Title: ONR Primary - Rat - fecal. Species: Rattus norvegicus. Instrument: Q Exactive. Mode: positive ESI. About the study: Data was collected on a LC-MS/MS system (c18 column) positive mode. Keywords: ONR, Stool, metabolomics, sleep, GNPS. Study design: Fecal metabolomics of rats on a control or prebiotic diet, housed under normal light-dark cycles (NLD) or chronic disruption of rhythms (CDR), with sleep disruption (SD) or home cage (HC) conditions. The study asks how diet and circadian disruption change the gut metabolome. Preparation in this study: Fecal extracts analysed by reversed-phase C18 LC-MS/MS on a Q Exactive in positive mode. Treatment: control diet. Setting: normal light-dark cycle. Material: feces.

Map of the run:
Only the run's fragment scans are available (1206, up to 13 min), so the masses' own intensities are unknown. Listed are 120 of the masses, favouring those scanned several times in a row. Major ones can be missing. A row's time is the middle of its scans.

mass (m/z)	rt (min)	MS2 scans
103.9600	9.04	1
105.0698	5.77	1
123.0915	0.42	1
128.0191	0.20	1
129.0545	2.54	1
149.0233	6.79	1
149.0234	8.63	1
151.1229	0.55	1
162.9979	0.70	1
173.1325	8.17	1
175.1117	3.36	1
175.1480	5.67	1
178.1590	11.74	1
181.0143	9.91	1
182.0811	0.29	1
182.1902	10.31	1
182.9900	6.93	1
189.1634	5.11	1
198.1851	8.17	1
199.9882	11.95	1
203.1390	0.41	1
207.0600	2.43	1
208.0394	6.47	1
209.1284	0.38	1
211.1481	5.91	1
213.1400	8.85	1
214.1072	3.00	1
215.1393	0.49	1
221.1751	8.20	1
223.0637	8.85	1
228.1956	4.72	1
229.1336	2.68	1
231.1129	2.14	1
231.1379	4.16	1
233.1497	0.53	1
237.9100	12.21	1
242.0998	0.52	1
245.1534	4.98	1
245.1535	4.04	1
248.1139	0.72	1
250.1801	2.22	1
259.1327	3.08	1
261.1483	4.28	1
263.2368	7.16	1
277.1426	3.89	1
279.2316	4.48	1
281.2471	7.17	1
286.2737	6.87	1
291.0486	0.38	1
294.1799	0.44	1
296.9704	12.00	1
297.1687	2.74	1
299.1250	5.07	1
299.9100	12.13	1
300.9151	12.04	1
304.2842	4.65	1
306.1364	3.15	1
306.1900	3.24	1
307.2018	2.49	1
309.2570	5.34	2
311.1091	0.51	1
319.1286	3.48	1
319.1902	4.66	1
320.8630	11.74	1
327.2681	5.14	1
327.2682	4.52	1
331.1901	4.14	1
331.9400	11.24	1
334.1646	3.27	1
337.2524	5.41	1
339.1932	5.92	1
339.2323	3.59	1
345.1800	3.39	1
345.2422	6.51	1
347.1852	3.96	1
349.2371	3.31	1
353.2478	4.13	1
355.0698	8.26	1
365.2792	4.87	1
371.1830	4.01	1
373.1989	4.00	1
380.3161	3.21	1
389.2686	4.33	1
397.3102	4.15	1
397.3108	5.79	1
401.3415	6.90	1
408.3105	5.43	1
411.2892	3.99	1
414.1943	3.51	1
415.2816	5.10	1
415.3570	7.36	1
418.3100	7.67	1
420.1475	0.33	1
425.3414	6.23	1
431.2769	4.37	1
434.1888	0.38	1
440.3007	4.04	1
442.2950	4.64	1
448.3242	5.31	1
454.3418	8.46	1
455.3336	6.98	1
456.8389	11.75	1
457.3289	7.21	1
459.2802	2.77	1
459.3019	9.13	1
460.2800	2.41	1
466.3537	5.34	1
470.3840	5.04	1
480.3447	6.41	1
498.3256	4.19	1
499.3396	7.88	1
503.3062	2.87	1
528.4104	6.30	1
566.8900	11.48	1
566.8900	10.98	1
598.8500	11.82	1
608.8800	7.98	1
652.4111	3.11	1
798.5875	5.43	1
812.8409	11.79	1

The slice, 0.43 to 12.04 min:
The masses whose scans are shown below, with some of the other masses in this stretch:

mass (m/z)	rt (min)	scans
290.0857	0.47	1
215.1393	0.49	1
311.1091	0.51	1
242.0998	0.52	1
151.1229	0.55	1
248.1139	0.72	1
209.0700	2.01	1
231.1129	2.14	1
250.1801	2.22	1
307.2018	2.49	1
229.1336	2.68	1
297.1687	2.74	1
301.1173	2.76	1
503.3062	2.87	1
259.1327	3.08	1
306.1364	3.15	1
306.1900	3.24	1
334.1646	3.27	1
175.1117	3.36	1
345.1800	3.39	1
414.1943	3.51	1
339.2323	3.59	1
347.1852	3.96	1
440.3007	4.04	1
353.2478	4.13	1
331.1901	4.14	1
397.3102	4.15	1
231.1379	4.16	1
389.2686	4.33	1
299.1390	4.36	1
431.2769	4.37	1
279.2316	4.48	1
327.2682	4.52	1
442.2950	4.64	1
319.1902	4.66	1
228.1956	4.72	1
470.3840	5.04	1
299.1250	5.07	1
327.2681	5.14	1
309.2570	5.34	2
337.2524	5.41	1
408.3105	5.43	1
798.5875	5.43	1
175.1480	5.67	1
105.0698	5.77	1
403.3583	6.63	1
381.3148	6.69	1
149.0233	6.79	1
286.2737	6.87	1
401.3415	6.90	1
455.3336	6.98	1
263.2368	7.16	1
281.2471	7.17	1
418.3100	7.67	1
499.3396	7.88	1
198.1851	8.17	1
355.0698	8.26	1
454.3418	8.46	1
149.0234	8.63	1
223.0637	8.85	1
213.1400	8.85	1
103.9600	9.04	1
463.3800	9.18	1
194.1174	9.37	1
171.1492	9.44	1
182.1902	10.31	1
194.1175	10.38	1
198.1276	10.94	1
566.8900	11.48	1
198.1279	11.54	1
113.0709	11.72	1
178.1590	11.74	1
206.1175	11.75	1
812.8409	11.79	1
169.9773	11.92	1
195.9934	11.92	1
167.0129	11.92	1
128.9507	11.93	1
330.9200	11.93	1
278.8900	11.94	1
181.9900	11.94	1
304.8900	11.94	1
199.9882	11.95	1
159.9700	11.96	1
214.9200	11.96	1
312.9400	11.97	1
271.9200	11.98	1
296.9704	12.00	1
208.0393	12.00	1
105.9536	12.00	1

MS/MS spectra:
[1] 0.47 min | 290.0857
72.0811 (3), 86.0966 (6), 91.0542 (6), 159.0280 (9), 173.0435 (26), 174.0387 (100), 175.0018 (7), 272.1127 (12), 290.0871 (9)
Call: [M+Na]+ of C10H13N5O4; a weak lead is 2'-Deoxyguanosine, N=c1nc(O)c2ncn(C3CC(O)C(CO)O3)c2[nH]1 or something close to it.
Ranked candidates for C10H13N5O4 [M+Na]+: 2'-Deoxyguanosine, N=c1nc(O)c2ncn(C3CC(O)C(CO)O3)c2[nH]1, p=0.37 | Nc1nc(=O)c2ncn(C3OC(CO)CC3O)c2[nH]1, p=0.05 | Nn1cnc2c(ncn2C2CC(O)C(CO)O2)c1=O, p=0.05 | other, p=0.53
Assigned peaks: 91.0542: C7H7+ | 159.0280: C5H4N4NaO+ | 173.0435: C6H6N4NaO+ | 174.0387: C5H5N5NaO+ | 290.0871: precursor

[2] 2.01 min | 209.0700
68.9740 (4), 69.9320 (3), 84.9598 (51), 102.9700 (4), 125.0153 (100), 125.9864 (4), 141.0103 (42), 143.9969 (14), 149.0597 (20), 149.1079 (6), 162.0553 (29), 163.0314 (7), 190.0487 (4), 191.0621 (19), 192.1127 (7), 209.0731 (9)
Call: Probably not a sample metabolite as such: calcium adduct ion, CaC7H16NO2Na+.

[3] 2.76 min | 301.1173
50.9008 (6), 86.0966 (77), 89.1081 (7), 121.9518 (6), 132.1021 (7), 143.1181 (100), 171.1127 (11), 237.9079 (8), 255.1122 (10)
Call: Ion formula probably C16H17N2O4+. This scan alone may not settle the call.

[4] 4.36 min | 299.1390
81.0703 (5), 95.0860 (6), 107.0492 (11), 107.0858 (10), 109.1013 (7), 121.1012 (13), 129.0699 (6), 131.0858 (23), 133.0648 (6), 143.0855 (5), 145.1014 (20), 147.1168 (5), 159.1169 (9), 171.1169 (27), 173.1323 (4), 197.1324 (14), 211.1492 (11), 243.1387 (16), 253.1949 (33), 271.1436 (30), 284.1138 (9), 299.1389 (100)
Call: Ion formula probably C17H19N2O3+. This spectrum alone may not be enough to confirm it.
Assigned peaks: 81.0703: C6H9+ | 95.0860: C7H11+ | 107.0492: C7H7O+ | 107.0858: C8H11+ | 109.1013: C8H13+ | 121.1012: C9H13+ | 129.0699: C10H9+ | 131.0858: C10H11+ | 133.0648: C9H9O+ | 143.0855: C11H11+ | 145.1014: C11H13+ | 147.1168: C11H15+ | 159.1169: C12H15+ | 171.1169: C13H15+ | 173.1323: C13H17+ | 197.1324: C15H17+ | 211.1492: C16H19+ | 243.1387: C16H19O2+ | 271.1436: C16H19N2O2+ | 299.1389: precursor

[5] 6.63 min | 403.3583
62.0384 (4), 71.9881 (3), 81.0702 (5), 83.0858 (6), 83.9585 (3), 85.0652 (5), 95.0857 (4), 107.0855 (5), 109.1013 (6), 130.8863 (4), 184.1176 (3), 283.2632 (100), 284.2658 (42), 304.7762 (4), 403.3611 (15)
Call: Low-mass fragments fit 109.1013 C8H13+, 107.0855 C8H11+, 83.0858 C6H11+.

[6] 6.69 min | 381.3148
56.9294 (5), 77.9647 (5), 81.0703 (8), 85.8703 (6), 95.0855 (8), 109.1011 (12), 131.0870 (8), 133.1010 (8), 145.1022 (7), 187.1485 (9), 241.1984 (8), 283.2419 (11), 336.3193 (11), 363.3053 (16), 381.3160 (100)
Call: Ion formula probably C27H41O+.
Ranked candidates: C=C1C(=CC=C2CCCC3(C)C(CC=CC(O)C4CC4)CCC23)CCCC1C as [M+H]+, p=0.13 | CC(C)=CCCC(C)C1CCC2C3C=CC4=CC(=O)CCC4(C)C3CCC12C as [M+H]+, p=0.11 | C=C1CCCCC1=CC=C1CCCC2(C)C1CCC2C(C)CC#CC(C)(C)O as [M+H]+, p=0.07 | 9,10-seco-5,7,10(19),23-cholestatetraene-3,25-diol, C=C1CCC(O)CC1=CC=C1CCCC2(C)C1CCC2C(C)CC=CC(C)(C)O as [M+H-H2O]+, p=0.04 | other, p=0.65
Assigned peaks: 81.0703: C6H9+ | 95.0855: C7H11+ | 109.1011: C8H13+ | 133.1010: C10H13+ | 145.1022: C11H13+ | 187.1485: C14H19+ | 283.2419: C21H31+ | 363.3053: C27H39+ | 381.3160: precursor

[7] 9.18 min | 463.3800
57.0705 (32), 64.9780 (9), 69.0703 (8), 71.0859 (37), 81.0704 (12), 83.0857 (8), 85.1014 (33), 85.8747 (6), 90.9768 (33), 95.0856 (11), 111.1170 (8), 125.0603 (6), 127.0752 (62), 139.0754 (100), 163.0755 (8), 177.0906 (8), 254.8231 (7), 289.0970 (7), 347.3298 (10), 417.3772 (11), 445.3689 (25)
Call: The ion is C29H51O4+.
Ranked candidates for C29H50O4 [M+H]+: CC1=C(C)C(=O)C2(CCC(C)(O)CCCC(C)CCCC(C)CCCC(C)C)OC2(C)C1=O, p=0.13 | Alpha-Tocospiro A, CC(=O)C1(O)C(C)=C(C)C(=O)C12CCC(C)(CCCC(C)CCCC(C)CCCC(C)C)O2, p=0.13 | CC1=C(CCC(C)(O)CCCC(C)CCCC(C)CCCC(C)C)C(=O)C2(C)OC2(C)C1=O, p=0.10 | CC1=C2CCC(C)(CCCC(C)CCCC(C)CCCC(C)C)OC23OC3(C)C(C)(O)C1=O, p=0.08 | CC1=C(C)C(=O)C2(C)OC(C)(CCCC(C)CCCC(C)CCCC(C)C)CCC2(O)C1=O, p=0.07 | other, p=0.49
Assigned peaks: 57.0705: C4H9+ | 69.0703: C5H9+ | 71.0859: C5H11+ | 81.0704: C6H9+ | 83.0857: C6H11+ | 85.1014: C6H13+ | 95.0856: C7H11+ | 111.1170: C8H15+ | 125.0603: C7H9O2+ | 127.0752: C7H11O2+ | 139.0754: C8H11O2+ | 163.0755: C10H11O2+ | 177.0906: C11H13O2+ | 347.3298: C24H43O+ | 445.3689: C29H49O3+

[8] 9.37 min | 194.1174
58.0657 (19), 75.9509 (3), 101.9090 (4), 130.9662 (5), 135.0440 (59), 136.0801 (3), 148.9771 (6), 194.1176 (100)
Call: C11H16NO2+; most likely C11H15NO2 as [M+H]+. No structure assigned.
Ranked candidates for C11H15NO2 [M+H]+: 1,3-Benzodioxolylbutanamine, CCC(N)Cc1ccc2c(c1)OCO2, p=0.08 | 3-[[ethyl(methyl)amino]methyl]benzoic acid, CCN(C)Cc1cccc(C(=O)O)c1, p=0.04 | CNC(C)Cc1cccc(C(=O)O)c1 (in silico), p=0.03 | other, p=0.85
Assigned peaks: 58.0657: C3H8N+ | 135.0440: C8H7O2+ | 194.1176: precursor

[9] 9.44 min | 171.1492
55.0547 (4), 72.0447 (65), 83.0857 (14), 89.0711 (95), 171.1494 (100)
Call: C9H19N2O+; most likely C9H18N2O as [M+H]+. No structure assigned.
Ranked candidates for C9H18N2O [M+H]+: 3-Cyclohexyl-1,1-dimethylurea, CN(C)C(=O)NC1CCCCC1, p=0.28 | other, p=0.72
Assigned peaks: 72.0447: C3H6NO+ | 83.0857: C6H11+ | 89.0711: C3H9N2O+ | 171.1494: precursor

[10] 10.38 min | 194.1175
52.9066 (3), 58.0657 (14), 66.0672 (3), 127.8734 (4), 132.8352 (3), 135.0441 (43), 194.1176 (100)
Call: C11H16NO2+; most likely C11H15NO2 as [M+H]+. No structure assigned.
Ranked candidates for C11H15NO2 [M+H]+: 1,3-Benzodioxolylbutanamine, CCC(N)Cc1ccc2c(c1)OCO2, p=0.17 | 3-[[ethyl(methyl)amino]methyl]benzoic acid, CCN(C)Cc1cccc(C(=O)O)c1, p=0.04 | CNC(C)Cc1cccc(C(=O)O)c1 (in silico), p=0.03 | other, p=0.76
Assigned peaks: 58.0657: C3H8N+ | 135.0441: C8H7O2+ | 194.1176: precursor

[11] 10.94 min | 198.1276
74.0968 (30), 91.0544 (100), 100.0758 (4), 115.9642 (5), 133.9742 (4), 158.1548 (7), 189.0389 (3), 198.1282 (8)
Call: The ion is C14H16N+.
Assigned peaks: 91.0544: C7H7+ | 198.1282: precursor

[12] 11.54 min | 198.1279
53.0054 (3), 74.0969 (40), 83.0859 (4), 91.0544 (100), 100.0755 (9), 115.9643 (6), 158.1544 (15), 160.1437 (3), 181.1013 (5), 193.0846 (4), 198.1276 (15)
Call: The ion is C14H16N+. Likely class: Benzene and substituted derivatives.
Assigned peaks: 91.0544: C7H7+ | 181.1013: C14H13+ | 198.1276: precursor

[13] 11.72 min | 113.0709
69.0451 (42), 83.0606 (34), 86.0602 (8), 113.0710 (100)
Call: C5H9N2O+; most likely C5H8N2O as [M+H]+. No structure assigned.
Assigned peaks: 69.0451: C3H5N2+ | 83.0606: C4H7N2+ | 86.0602: C4H8NO+ | 113.0710: precursor

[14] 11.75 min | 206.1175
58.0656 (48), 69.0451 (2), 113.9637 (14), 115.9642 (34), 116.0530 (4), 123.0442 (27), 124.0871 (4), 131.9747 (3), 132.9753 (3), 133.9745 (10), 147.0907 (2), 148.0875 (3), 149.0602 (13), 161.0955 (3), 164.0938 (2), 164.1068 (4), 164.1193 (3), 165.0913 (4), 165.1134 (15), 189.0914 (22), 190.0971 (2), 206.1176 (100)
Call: The ion is C12H16NO2+.
Assigned peaks: 58.0656: C3H8N+ | 123.0442: C7H7O2+ | 149.0602: C9H9O2+ | 161.0955: C11H13O+ | 164.1068: C10H14NO+ | 165.0913: C10H13O2+ | 189.0914: C12H13O2+ | 206.1176: precursor

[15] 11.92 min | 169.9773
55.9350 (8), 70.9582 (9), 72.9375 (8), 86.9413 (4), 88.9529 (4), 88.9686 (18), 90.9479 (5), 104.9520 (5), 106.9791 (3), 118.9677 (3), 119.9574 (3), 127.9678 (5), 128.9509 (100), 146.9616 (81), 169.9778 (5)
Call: Reads as inorganic or metal-containing ion.

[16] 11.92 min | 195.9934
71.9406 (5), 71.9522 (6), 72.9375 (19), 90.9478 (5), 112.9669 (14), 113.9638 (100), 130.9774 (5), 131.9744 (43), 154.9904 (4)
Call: Reads as inorganic or metal-containing ion.

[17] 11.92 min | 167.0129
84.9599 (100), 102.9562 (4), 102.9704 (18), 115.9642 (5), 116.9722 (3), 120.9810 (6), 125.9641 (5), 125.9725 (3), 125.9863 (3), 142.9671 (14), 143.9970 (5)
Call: Reads as inorganic or metal-containing ion.

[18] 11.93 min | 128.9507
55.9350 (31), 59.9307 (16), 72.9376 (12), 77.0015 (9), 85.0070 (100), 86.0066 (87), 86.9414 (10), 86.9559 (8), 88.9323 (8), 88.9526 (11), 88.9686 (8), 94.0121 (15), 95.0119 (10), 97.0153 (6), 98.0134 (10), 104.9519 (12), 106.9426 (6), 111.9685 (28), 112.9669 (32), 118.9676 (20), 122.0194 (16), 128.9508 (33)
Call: Reads as inorganic or metal-containing ion.

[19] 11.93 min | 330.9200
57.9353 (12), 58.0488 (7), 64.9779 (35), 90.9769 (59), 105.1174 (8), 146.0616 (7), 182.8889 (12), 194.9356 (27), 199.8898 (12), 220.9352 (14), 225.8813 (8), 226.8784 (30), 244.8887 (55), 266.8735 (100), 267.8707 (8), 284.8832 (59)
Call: Reads as inorganic or metal-containing ion.

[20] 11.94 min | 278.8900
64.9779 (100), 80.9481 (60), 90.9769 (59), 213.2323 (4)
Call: Reads as inorganic or metal-containing ion.

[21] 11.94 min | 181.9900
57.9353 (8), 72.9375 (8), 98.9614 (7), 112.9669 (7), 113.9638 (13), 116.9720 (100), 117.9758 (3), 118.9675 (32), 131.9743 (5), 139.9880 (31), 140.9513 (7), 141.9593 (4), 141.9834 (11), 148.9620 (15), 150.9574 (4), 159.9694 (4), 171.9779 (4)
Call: Reads as inorganic or metal-containing ion.

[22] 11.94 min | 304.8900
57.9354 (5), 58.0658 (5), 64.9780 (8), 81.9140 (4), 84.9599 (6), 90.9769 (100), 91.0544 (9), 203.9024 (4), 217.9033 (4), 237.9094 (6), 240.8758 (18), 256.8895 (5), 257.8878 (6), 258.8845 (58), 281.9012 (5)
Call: Reads as inorganic or metal-containing ion.

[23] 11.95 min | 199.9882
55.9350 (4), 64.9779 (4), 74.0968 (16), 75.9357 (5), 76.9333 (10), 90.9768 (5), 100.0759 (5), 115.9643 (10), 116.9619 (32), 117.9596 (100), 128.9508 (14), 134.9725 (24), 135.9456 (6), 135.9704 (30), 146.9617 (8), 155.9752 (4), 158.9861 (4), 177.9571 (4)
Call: Reads as inorganic or metal-containing ion.

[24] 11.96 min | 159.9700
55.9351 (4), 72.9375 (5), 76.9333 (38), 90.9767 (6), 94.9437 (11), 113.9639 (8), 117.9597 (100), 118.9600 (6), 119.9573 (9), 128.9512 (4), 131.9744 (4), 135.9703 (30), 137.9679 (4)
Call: Reads as inorganic or metal-containing ion.

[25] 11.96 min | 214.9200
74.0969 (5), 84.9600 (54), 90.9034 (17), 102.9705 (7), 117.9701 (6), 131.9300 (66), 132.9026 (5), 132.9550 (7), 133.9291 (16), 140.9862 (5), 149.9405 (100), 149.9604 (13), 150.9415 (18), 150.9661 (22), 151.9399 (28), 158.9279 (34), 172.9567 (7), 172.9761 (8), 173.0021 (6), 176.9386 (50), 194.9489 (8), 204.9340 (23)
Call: Reads as inorganic or metal-containing ion.

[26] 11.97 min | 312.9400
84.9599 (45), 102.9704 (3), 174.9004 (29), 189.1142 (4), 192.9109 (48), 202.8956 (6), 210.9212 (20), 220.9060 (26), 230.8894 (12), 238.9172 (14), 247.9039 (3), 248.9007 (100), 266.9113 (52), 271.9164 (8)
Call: Reads as inorganic or metal-containing ion.

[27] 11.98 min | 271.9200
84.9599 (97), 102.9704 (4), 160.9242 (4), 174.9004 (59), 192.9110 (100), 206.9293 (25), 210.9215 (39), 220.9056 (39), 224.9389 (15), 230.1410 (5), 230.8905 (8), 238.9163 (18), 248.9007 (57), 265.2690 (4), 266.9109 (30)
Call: Reads as inorganic or metal-containing ion.

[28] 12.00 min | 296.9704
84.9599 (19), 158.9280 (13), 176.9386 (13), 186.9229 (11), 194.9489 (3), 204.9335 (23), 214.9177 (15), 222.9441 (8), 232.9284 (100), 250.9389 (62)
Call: Reads as inorganic or metal-containing ion.

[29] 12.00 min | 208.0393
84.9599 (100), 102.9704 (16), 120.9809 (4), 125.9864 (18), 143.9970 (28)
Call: Probably not a sample metabolite as such: calcium adduct ion, CaC7H10N3O2+.

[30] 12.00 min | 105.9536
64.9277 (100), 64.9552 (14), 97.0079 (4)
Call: Reads as inorganic or metal-containing ion. This scan alone may not settle the call.

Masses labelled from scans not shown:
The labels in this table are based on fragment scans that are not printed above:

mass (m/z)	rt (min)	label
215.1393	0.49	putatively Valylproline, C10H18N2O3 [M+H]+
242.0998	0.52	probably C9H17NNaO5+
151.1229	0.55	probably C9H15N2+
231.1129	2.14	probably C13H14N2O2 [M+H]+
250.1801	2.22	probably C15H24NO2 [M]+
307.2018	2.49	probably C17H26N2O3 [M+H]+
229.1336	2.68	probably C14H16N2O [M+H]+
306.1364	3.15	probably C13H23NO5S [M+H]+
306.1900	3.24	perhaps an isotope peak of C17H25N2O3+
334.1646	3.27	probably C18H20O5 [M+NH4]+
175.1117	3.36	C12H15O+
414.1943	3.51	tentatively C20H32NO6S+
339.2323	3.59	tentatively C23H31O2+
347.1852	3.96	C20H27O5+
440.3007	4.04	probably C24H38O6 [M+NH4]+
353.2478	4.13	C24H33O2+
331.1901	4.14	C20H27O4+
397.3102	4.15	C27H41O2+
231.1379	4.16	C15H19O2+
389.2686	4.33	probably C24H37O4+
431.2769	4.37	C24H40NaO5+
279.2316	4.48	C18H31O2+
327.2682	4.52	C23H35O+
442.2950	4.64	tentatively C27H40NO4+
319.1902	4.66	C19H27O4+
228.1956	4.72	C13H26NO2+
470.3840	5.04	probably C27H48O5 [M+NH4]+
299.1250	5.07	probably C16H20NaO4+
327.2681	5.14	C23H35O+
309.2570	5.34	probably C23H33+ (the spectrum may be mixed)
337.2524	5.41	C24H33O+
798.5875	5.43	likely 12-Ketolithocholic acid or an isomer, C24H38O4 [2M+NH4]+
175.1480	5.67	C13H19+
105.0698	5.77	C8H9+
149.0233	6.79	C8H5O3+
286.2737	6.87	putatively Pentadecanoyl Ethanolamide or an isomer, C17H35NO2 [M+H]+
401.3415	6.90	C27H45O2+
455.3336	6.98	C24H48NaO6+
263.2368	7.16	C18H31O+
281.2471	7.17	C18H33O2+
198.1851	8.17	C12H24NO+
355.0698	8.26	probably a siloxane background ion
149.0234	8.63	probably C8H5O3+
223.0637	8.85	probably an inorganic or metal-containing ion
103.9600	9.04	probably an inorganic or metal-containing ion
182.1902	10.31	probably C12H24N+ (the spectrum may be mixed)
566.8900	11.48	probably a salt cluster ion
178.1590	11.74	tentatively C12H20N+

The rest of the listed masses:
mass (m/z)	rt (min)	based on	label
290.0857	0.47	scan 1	tentatively 2'-Deoxyguanosine or an isomer, C10H13N5O4 [M+Na]+
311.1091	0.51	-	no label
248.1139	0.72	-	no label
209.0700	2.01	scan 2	probably a calcium adduct ion
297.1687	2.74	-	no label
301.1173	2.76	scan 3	tentatively C16H17N2O4+
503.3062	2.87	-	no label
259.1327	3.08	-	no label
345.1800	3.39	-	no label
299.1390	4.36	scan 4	tentatively C17H19N2O3+
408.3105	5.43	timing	probably [M+NH4]+ of the molecule that gives 798.5875 (likely 12-Ketolithocholic acid or an isomer)
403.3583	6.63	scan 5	no label
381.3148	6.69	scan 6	tentatively C27H41O+
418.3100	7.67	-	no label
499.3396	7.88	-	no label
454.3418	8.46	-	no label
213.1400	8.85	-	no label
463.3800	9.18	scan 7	C29H51O4+
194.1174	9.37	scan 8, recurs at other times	probably C11H15NO2 [M+H]+ (perhaps background, or a peak's tail)
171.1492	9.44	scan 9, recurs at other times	probably C9H18N2O [M+H]+ (perhaps background, or a peak's tail)
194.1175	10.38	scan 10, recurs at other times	probably C11H15NO2 [M+H]+ (perhaps background, or a peak's tail)
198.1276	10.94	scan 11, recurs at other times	C14H16N+ (perhaps background, or a peak's tail)
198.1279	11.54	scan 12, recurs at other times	C14H16N+ (perhaps background, or a peak's tail)
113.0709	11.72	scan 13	probably C5H8N2O [M+H]+
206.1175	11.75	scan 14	C12H16NO2+
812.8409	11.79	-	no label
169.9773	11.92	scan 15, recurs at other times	probably an inorganic or metal-containing ion (perhaps background, or a peak's tail)
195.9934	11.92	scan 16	probably an inorganic or metal-containing ion
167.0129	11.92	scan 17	probably an inorganic or metal-containing ion
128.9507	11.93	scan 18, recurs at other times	probably an inorganic or metal-containing ion (perhaps background, or a peak's tail)
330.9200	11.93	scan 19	probably an inorganic or metal-containing ion
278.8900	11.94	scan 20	probably an inorganic or metal-containing ion
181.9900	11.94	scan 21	probably an inorganic or metal-containing ion
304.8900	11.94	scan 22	probably an inorganic or metal-containing ion
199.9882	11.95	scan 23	probably an inorganic or metal-containing ion
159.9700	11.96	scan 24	probably an inorganic or metal-containing ion
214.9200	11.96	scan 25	probably an inorganic or metal-containing ion
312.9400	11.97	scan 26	probably an inorganic or metal-containing ion
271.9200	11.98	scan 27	probably an inorganic or metal-containing ion
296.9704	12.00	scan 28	probably an inorganic or metal-containing ion
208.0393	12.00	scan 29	probably a calcium adduct ion
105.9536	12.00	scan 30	probably an inorganic or metal-containing ion

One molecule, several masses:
- At 5.43 min, 2 masses probably come from one molecule, likely 12-Ketolithocholic acid or an isomer (C24H38O4): 798.5875 [2M+NH4]+ and 408.3105 [M+NH4]+.